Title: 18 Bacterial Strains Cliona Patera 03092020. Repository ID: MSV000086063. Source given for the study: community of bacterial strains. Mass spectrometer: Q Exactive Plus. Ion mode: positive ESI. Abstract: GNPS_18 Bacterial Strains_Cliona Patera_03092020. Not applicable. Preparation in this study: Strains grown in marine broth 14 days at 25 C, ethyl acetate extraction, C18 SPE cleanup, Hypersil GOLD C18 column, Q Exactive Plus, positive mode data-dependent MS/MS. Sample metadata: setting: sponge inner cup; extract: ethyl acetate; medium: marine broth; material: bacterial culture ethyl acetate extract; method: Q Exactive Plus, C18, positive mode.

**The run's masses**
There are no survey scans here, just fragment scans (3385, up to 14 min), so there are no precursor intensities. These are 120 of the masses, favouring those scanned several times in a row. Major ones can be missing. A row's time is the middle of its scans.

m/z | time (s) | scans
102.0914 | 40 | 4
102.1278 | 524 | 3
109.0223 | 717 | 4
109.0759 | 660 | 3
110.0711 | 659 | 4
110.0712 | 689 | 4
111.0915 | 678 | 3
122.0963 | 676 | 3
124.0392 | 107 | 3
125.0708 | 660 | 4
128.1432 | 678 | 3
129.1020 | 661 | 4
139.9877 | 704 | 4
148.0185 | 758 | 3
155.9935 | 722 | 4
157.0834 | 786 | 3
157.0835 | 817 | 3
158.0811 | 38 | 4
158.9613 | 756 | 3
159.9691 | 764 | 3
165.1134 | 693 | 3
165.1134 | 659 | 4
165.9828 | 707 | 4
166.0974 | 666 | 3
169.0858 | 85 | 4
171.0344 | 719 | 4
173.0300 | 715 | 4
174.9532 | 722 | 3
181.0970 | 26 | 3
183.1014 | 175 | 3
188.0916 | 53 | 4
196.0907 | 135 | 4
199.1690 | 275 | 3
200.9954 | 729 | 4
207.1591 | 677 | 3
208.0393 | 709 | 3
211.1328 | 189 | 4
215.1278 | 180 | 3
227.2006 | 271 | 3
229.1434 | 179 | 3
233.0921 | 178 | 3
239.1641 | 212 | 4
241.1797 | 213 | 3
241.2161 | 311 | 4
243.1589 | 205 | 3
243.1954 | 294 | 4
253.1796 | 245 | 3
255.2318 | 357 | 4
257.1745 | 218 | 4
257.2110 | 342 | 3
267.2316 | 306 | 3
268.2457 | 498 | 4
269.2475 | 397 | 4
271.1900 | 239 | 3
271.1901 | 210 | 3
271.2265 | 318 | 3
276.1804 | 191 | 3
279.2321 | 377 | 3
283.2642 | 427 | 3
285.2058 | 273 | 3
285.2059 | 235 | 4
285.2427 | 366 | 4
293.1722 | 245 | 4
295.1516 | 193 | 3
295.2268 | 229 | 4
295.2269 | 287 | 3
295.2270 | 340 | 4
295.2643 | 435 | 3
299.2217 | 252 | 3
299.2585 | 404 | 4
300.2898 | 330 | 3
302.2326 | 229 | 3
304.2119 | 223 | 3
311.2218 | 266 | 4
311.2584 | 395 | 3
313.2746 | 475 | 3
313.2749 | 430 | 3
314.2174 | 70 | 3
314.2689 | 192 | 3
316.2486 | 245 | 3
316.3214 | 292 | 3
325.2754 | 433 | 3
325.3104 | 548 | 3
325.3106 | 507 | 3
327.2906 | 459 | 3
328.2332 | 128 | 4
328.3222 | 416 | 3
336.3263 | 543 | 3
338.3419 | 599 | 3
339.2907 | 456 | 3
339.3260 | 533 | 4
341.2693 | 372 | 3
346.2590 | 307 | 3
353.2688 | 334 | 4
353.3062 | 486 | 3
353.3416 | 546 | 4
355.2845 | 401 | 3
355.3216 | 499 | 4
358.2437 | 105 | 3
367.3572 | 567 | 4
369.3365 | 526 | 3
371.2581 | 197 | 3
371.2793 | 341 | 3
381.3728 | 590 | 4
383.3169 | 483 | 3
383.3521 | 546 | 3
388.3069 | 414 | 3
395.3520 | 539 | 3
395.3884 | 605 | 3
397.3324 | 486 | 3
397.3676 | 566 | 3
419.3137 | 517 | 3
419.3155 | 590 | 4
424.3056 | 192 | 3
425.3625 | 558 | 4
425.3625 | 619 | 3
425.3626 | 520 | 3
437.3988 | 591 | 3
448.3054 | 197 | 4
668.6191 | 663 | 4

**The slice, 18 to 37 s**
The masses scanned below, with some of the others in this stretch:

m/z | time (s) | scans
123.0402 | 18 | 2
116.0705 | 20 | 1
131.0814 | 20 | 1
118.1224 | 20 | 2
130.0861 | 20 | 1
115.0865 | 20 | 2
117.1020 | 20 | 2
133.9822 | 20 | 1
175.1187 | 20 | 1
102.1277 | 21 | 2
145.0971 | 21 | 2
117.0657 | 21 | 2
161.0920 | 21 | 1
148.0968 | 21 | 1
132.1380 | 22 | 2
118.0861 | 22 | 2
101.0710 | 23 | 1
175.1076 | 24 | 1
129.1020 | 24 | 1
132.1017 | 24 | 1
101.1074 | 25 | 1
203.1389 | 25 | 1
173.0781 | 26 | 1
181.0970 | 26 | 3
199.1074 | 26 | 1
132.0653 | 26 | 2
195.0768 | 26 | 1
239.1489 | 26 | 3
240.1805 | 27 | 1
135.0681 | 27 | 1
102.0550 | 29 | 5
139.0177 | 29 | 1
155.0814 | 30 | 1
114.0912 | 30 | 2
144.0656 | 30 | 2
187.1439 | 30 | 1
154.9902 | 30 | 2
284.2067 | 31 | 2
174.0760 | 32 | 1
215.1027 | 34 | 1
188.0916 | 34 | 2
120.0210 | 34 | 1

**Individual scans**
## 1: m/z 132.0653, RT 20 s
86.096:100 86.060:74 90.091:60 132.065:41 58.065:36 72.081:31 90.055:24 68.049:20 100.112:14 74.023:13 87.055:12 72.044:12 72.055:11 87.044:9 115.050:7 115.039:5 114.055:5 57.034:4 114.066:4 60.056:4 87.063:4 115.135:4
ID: C5H10NO3+; most likely C5H9NO3 as [M+H]+. No structure assigned. Class: Carboxylic acids and derivatives.
Fragment ions:
- 132.065 = C5H10NO3+ precursor
- 115.039 = C5H7O3+ (NH3 lost)
- 114.055 = C5H8NO2+ (H2O lost)
- 90.055 = C3H8NO2+ (C2H2O lost)
- 87.044 = C4H7O2+ (CH3NO lost)
- 86.060 = C4H8NO+ (CH2O2 lost)
- 74.023 = C2H4NO2+ (C3H6O lost)
- 72.044 = C3H6NO+ (C2H4O2 lost)
- 68.049 = C4H6N+ (CH2O2 + H2O lost)
- 58.065 = C3H8N+ (C2H2O3 lost)
- 57.034 = C3H5O+ (C2H5NO2 lost)

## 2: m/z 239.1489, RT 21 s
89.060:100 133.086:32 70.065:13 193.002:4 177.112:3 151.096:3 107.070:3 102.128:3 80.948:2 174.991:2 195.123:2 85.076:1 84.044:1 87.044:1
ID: Fragments with one fitting formula: 89.060 C4H9O2+, 70.065 C4H8N+. Possible markers: 89.060 (polyethylene glycol unit).

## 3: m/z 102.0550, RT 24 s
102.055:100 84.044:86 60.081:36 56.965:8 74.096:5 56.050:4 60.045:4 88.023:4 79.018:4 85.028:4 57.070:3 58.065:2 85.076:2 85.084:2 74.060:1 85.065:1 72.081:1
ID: Ion formula C4H8NO2+; adduct and structure open.
Fragment ions:
- 102.055 = C4H8NO2+ precursor
- 85.028 = C4H5O2+ (NH3 lost)
- 84.044 = C4H6NO+ (H2O lost)
- 60.045 = C2H6NO+ (C2H2O lost)
- 56.050 = C3H6N+ (CH2O2 lost)

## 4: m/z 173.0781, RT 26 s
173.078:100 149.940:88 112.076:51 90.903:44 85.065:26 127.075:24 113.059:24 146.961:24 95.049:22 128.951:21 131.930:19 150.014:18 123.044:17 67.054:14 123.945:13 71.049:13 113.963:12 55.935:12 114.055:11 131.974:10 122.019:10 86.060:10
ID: Best ion formula, uncertain: C6H14NaO4+. Another ion of the same compound would help confirm this. Some main peaks are unassigned, so the spectrum may be mixed.

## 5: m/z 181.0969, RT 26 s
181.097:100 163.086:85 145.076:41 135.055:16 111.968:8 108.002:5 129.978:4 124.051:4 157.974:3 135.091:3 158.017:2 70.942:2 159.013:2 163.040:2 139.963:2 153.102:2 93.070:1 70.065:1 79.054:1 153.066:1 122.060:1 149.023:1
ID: Ion formula C9H13N2O2+; adduct and structure open.
Fragment ions:
- 181.097 = C9H13N2O2+ precursor
- 163.086 = C9H11N2O+ (H2O lost)
- 145.076 = C9H9N2+ (2 H2O lost)
- 135.055 = C7H7N2O+ (C2H6O lost)

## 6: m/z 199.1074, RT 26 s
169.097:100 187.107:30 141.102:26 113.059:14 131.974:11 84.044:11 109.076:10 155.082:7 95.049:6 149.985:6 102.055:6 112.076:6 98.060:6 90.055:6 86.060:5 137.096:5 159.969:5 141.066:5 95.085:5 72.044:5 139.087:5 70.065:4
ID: C9H15N2O3+; most likely C9H14N2O3 as [M+H]+. No structure assigned.
Fragment ions:
- 169.097 = C8H13N2O2+ (CH2O lost)
- 155.082 = C7H11N2O2+ (C2H4O lost)
- 141.102 = C7H13N2O+ (C2H2O2 lost)
- 141.066 = C6H9N2O2+ (C3H6O lost)
- 139.087 = C7H11N2O+ (C2H4O2 lost)
- 113.059 = C6H9O2+ (C3H6N2O lost)
- 112.076 = C6H10NO+ (C3H5NO2 lost)
- 109.076 = C6H9N2+ (C3H6O3 lost)
- 102.055 = C4H8NO2+ (C5H7NO lost)
- 98.060 = C5H8NO+
- 95.085 = C7H11+
- 95.049 = C6H7O+
- 90.055 = C3H8NO2+
- 86.060 = C4H8NO+
- 84.044 = C4H6NO+
- 72.044 = C3H6NO+
- 70.065 = C4H8N+

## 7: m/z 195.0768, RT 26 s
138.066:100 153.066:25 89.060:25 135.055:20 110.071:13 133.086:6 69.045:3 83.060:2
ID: Mass differences fit C2H2O to 153.066, C2H4O2 to 135.055. Fragments with one fitting formula: 138.066 C6H8N3O+, 89.060 C4H9O2+. Possible markers: 89.060 (polyethylene glycol unit).

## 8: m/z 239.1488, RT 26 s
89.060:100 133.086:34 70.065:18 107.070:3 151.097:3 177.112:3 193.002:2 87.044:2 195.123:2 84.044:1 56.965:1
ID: Fragments with one fitting formula: 89.060 C4H9O2+, 70.065 C4H8N+. Possible markers: 89.060 (polyethylene glycol unit), 70.065 (proline immonium).

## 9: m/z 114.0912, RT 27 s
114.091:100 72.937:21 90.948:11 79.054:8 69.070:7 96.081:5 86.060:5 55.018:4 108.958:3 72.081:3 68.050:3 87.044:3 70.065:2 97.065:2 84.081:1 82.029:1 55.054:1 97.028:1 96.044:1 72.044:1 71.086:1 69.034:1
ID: C6H12NO+; most likely C6H11NO as [M+H]+. No structure assigned.
Possible structures for C6H11NO [M+H]+ (probability):
- Caprolactam, OC1=NCCCCC1 (0.22)
- cyclopentanecarboxamide, NC(=O)C1CCCC1 (0.03)
- 2-hydroxyhexanenitrile, CCCCC(O)C#N (0.03)
- none of these (0.72)
Fragment ions:
- 114.091 = C6H12NO+ precursor
- 97.065 = C6H9O+ (NH3 lost)
- 96.081 = C6H10N+ (H2O lost)
- 86.060 = C4H8NO+ (C2H4 lost)
- 84.081 = C5H10N+ (CH2O lost)
- 79.054 = C6H7+ (H2O + NH3 lost)
- 72.081 = C4H10N+ (C2H2O lost)
- 72.044 = C3H6NO+ (C3H6 lost)
- 71.086 = C5H11+ (HNCO lost)
- 70.065 = C4H8N+ (C2H4O lost)
- 69.070 = C5H9+ (CH3NO lost)
- 68.050 = C4H6N+ (C2H6O lost)
- 55.054 = C4H7+ (C2H5NO lost)
- 55.018 = C3H3O+ (C3H9N lost)

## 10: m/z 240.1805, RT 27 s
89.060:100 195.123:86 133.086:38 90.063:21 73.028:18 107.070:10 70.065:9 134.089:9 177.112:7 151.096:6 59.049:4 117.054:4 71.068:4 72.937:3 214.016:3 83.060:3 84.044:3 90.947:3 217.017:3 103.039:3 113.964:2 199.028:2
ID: Tentatively 3,6,9,12-Tetraoxatetradecan-1-ol, CCOCCOCCOCCOCCO or a related isomer (C10H22O5, [M+NH4]+). Class: Organooxygen compounds.
Possible structures for C10H22O5 [M+NH4]+ (probability):
- 3,6,9,12-Tetraoxatetradecan-1-ol, CCOCCOCCOCCOCCO (0.44)
- none of these (0.56)
Fragment ions:
- 195.123 = C8H19O5+ (C2H7N lost)
- 177.112 = C8H17O4+
- 151.096 = C6H15O4+ (C4H11NO lost)
- 107.070 = C4H11O3+
- 89.060 = C4H9O2+
- 73.028 = C3H5O2+
- 59.049 = C3H7O+

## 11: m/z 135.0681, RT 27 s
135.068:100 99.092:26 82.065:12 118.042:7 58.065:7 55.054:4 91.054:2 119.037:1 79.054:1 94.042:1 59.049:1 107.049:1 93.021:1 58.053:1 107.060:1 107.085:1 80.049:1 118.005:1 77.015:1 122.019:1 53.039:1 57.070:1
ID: C5H12ClN2+; most likely C5H11ClN2 as [M+H]+. No structure assigned.
Fragment ions:
- 135.068 = C5H12ClN2+ precursor
- 119.037 = C4H8ClN2+ (CH4 lost)
- 118.042 = C5H9ClN+ (NH3 lost)
- 99.092 = C5H11N2+ (HCl lost)
- 94.042 = C3H9ClN+ (C2H3N lost)
- 93.021 = C2H6ClN2+ (C3H6 lost)
- 58.065 = C3H8N+ (C2H4ClN lost)
- 55.054 = C4H7+ (CH5ClN2 lost)

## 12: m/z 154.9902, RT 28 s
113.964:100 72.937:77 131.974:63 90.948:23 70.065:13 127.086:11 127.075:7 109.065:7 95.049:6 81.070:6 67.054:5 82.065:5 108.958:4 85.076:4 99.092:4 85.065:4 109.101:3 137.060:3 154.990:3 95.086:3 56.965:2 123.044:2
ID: Likely inorganic or metal-containing ion.

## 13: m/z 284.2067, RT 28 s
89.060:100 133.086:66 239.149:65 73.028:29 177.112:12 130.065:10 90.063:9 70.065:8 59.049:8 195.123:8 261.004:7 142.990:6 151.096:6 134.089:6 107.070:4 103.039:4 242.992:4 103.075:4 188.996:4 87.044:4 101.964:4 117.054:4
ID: C12H30NO6+; most likely C12H26O6 as [M+NH4]+. No structure assigned.
Possible structures for C12H26O6 [M+NH4]+ (probability):
- 3,6,9,12,15-Pentaoxaheptadecan-1-ol, CCOCCOCCOCCOCCOCCO (0.33)
- none of these (0.67)
Fragment ions:
- 239.149 = C10H23O6+ (C2H7N lost)
- 195.123 = C8H19O5+ (C4H11NO lost)
- 151.096 = C6H15O4+
- 133.086 = C6H13O3+
- 107.070 = C4H11O3+
- 103.039 = C4H7O3+
- 89.060 = C4H9O2+
- 73.028 = C3H5O2+
- 59.049 = C3H7O+

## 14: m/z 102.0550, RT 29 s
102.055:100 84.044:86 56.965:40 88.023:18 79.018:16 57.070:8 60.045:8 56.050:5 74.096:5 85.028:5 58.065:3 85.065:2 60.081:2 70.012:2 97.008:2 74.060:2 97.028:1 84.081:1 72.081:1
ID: Ion formula C4H8NO2+; adduct and structure open.
Fragment ions:
- 102.055 = C4H8NO2+ precursor
- 85.028 = C4H5O2+ (NH3 lost)
- 84.044 = C4H6NO+ (H2O lost)
- 60.045 = C2H6NO+ (C2H2O lost)
- 56.050 = C3H6N+ (CH2O2 lost)

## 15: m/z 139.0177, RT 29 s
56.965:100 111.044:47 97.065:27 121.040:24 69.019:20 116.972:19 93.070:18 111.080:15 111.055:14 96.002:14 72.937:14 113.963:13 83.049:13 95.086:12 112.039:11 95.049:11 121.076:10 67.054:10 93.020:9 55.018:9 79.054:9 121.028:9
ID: Not annotated.

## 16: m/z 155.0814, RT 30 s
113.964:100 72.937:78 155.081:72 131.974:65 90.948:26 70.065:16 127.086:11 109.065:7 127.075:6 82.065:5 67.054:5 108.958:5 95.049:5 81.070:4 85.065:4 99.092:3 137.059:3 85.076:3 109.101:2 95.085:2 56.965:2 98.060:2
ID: Ion formula C7H11N2O2+; adduct and structure open. Some main peaks are unassigned, so the spectrum may be mixed.

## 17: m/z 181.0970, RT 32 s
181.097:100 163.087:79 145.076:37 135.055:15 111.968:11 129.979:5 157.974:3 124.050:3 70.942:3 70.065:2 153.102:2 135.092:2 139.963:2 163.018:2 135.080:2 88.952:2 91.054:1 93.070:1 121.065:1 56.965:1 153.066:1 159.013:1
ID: Ion formula C9H13N2O2+; adduct and structure open.
Fragment ions:
- 181.097 = C9H13N2O2+ precursor
- 163.087 = C9H11N2O+ (H2O lost)
- 145.076 = C9H9N2+ (2 H2O lost)
- 135.055 = C7H7N2O+ (C2H6O lost)

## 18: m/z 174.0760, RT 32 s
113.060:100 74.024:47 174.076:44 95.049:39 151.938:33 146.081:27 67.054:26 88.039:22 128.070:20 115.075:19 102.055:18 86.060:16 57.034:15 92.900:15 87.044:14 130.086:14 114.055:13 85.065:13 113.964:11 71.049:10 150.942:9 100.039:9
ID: Ion formula C7H12NO4+; adduct and structure open.
Fragment ions:
- 174.076 = C7H12NO4+ precursor
- 146.081 = C6H12NO3+ (CO lost)
- 130.086 = C6H12NO2+ (CO2 lost)
- 128.070 = C6H10NO2+ (CH2O2 lost)
- 115.075 = C6H11O2+ (CHNO2 lost)
- 114.055 = C5H8NO2+ (C2H4O2 lost)
- 113.060 = C6H9O2+ (CH3NO2 lost)
- 102.055 = C4H8NO2+ (C3H4O2 lost)
- 100.039 = C4H6NO2+ (C3H6O2 lost)
- 95.049 = C6H7O+ (CH5NO3 lost)
- 88.039 = C3H6NO2+ (C4H6O2 lost)
- 87.044 = C4H7O2+ (C3H5NO2 lost)
- 86.060 = C4H8NO+ (C3H4O3 lost)
- 85.065 = C5H9O+ (C2H3NO3 lost)
- 74.024 = C2H4NO2+
- 71.049 = C4H7O+
- 67.054 = C5H7+
- 57.034 = C3H5O+

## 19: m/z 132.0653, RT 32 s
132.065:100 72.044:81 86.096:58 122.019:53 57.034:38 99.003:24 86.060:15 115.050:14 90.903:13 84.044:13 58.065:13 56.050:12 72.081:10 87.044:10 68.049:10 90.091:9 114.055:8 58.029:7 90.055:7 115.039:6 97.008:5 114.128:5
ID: Ion formula C5H10NO3+; adduct and structure open.
Possible structures for C5H9NO3 [M+H]+ (probability):
- N-Acetyl-beta-alanine, CC(=O)NCCC(=O)O (0.25)
- 3-amino-2,7-dioxabicyclo[4.1.0]heptan-4-ol, NC1OC2OC2CC1O (0.03)
- none of these (0.72)
Fragment ions:
- 132.065 = C5H10NO3+ precursor
- 115.039 = C5H7O3+ (NH3 lost)
- 114.055 = C5H8NO2+ (H2O lost)
- 90.055 = C3H8NO2+ (C2H2O lost)
- 87.044 = C4H7O2+ (CH3NO lost)
- 86.060 = C4H8NO+ (CH2O2 lost)
- 84.044 = C4H6NO+ (CH4O2 lost)
- 72.044 = C3H6NO+ (C2H4O2 lost)
- 68.049 = C4H6N+ (CH2O2 + H2O lost)
- 58.065 = C3H8N+ (C2H2O3 lost)
- 58.029 = C2H4NO+ (C3H6O2 lost)
- 57.034 = C3H5O+ (C2H5NO2 lost)
- 56.050 = C3H6N+ (C2H4O3 lost)

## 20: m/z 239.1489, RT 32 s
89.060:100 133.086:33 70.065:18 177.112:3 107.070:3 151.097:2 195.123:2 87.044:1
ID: Fragments with one fitting formula: 89.060 C4H9O2+, 70.065 C4H8N+. Possible markers: 89.060 (polyethylene glycol unit), 70.065 (proline immonium).

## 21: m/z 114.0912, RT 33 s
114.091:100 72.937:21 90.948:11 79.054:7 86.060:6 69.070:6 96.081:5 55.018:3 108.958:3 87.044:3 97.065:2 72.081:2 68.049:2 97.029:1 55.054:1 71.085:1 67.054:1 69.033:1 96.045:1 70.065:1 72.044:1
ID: Ion formula C6H12NO+; adduct and structure open. May be an in-source fragment.

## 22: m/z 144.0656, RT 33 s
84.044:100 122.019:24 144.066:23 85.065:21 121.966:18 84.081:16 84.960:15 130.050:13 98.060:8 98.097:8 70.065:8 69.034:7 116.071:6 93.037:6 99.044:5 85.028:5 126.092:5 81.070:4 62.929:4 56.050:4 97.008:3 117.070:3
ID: Ion formula C6H10NO3+; adduct and structure open.
Fragment ions:
- 144.066 = C6H10NO3+ precursor
- 130.050 = C5H8NO3+ (CH2 lost)
- 116.071 = C5H10NO2+ (CO lost)
- 99.044 = C5H7O2+ (CH3NO lost)
- 98.060 = C5H8NO+ (CH2O2 lost)
- 85.065 = C5H9O+ (CHNO2 lost)
- 85.028 = C4H5O2+ (C2H5NO lost)
- 84.044 = C4H6NO+ (C2H4O2 lost)
- 70.065 = C4H8N+ (C2H2O3 lost)
- 69.034 = C4H5O+ (C2H5NO2 lost)

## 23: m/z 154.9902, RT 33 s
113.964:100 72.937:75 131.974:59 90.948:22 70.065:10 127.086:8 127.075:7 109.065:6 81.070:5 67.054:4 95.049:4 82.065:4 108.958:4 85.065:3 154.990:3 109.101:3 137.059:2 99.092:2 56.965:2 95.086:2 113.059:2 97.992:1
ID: Likely inorganic or metal-containing ion.

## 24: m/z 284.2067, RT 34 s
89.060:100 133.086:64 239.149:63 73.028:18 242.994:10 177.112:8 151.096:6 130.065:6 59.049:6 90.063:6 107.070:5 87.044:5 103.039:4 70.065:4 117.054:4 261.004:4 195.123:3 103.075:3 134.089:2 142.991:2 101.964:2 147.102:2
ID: C12H30NO6+; most likely C12H26O6 as [M+NH4]+. No structure assigned.
Possible structures for C12H26O6 [M+NH4]+ (probability):
- 3,6,9,12,15-Pentaoxaheptadecan-1-ol, CCOCCOCCOCCOCCOCCO (0.33)
- none of these (0.67)
Fragment ions:
- 239.149 = C10H23O6+ (C2H7N lost)
- 151.096 = C6H15O4+
- 133.086 = C6H13O3+
- 117.054 = C5H9O3+
- 107.070 = C4H11O3+
- 103.039 = C4H7O3+
- 89.060 = C4H9O2+
- 87.044 = C4H7O2+
- 73.028 = C3H5O2+
- 59.049 = C3H7O+

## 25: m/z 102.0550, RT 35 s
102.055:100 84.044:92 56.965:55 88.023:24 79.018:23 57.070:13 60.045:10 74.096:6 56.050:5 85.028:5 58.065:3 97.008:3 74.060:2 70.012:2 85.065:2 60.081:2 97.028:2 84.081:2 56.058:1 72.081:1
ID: C4H8NO2+; most likely C4H7NO2 as [M+H]+. No structure assigned.

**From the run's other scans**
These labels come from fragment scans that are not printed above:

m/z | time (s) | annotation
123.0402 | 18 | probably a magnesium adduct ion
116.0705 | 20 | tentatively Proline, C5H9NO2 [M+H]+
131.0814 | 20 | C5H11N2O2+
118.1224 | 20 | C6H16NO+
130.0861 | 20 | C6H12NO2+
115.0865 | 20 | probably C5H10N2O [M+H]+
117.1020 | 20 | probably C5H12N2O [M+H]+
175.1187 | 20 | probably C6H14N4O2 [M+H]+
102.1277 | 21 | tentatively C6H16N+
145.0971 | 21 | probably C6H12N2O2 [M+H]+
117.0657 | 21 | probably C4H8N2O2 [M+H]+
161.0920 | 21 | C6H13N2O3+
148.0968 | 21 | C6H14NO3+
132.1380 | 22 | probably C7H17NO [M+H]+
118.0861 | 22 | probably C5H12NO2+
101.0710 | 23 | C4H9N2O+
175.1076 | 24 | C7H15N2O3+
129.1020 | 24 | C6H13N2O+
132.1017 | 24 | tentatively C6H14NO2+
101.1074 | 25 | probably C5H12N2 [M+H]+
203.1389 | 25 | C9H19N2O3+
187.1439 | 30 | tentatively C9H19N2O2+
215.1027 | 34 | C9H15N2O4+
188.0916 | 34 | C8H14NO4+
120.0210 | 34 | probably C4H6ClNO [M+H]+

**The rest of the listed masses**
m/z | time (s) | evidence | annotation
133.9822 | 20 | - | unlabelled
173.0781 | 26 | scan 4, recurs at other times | tentatively C6H14NaO4+ (the spectrum may be mixed) (perhaps background, or a peak's tail)
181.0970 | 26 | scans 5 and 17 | C9H13N2O2+
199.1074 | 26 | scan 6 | probably C9H14N2O3 [M+H]+
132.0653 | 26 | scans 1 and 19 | probably C5H9NO3 [M+H]+
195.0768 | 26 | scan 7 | unlabelled
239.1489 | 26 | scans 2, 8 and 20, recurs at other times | unlabelled (perhaps background, or a peak's tail)
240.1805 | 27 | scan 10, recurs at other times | tentatively 3,6,9,12-Tetraoxatetradecan-1-ol or an isomer, C10H22O5 [M+NH4]+, usually a lab contaminant (perhaps background, or a peak's tail)
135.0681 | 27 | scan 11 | probably C5H11ClN2 [M+H]+
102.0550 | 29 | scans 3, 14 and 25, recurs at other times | probably C4H7NO2 [M+H]+ (perhaps background, or a peak's tail)
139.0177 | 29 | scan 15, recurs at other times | unlabelled (perhaps background, or a peak's tail)
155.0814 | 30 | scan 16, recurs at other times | probably C7H11N2O2+ (the spectrum may be mixed) (perhaps background, or a peak's tail)
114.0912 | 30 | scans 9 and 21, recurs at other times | probably C6H11NO [M+H]+ (perhaps background, or a peak's tail)
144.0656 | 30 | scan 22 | C6H10NO3+
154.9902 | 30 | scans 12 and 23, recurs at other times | probably an inorganic or metal-containing ion (perhaps background, or a peak's tail)
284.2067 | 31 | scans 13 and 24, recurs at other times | probably C12H26O6 [M+NH4]+ (perhaps background, or a peak's tail)
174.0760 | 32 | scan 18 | C7H12NO4+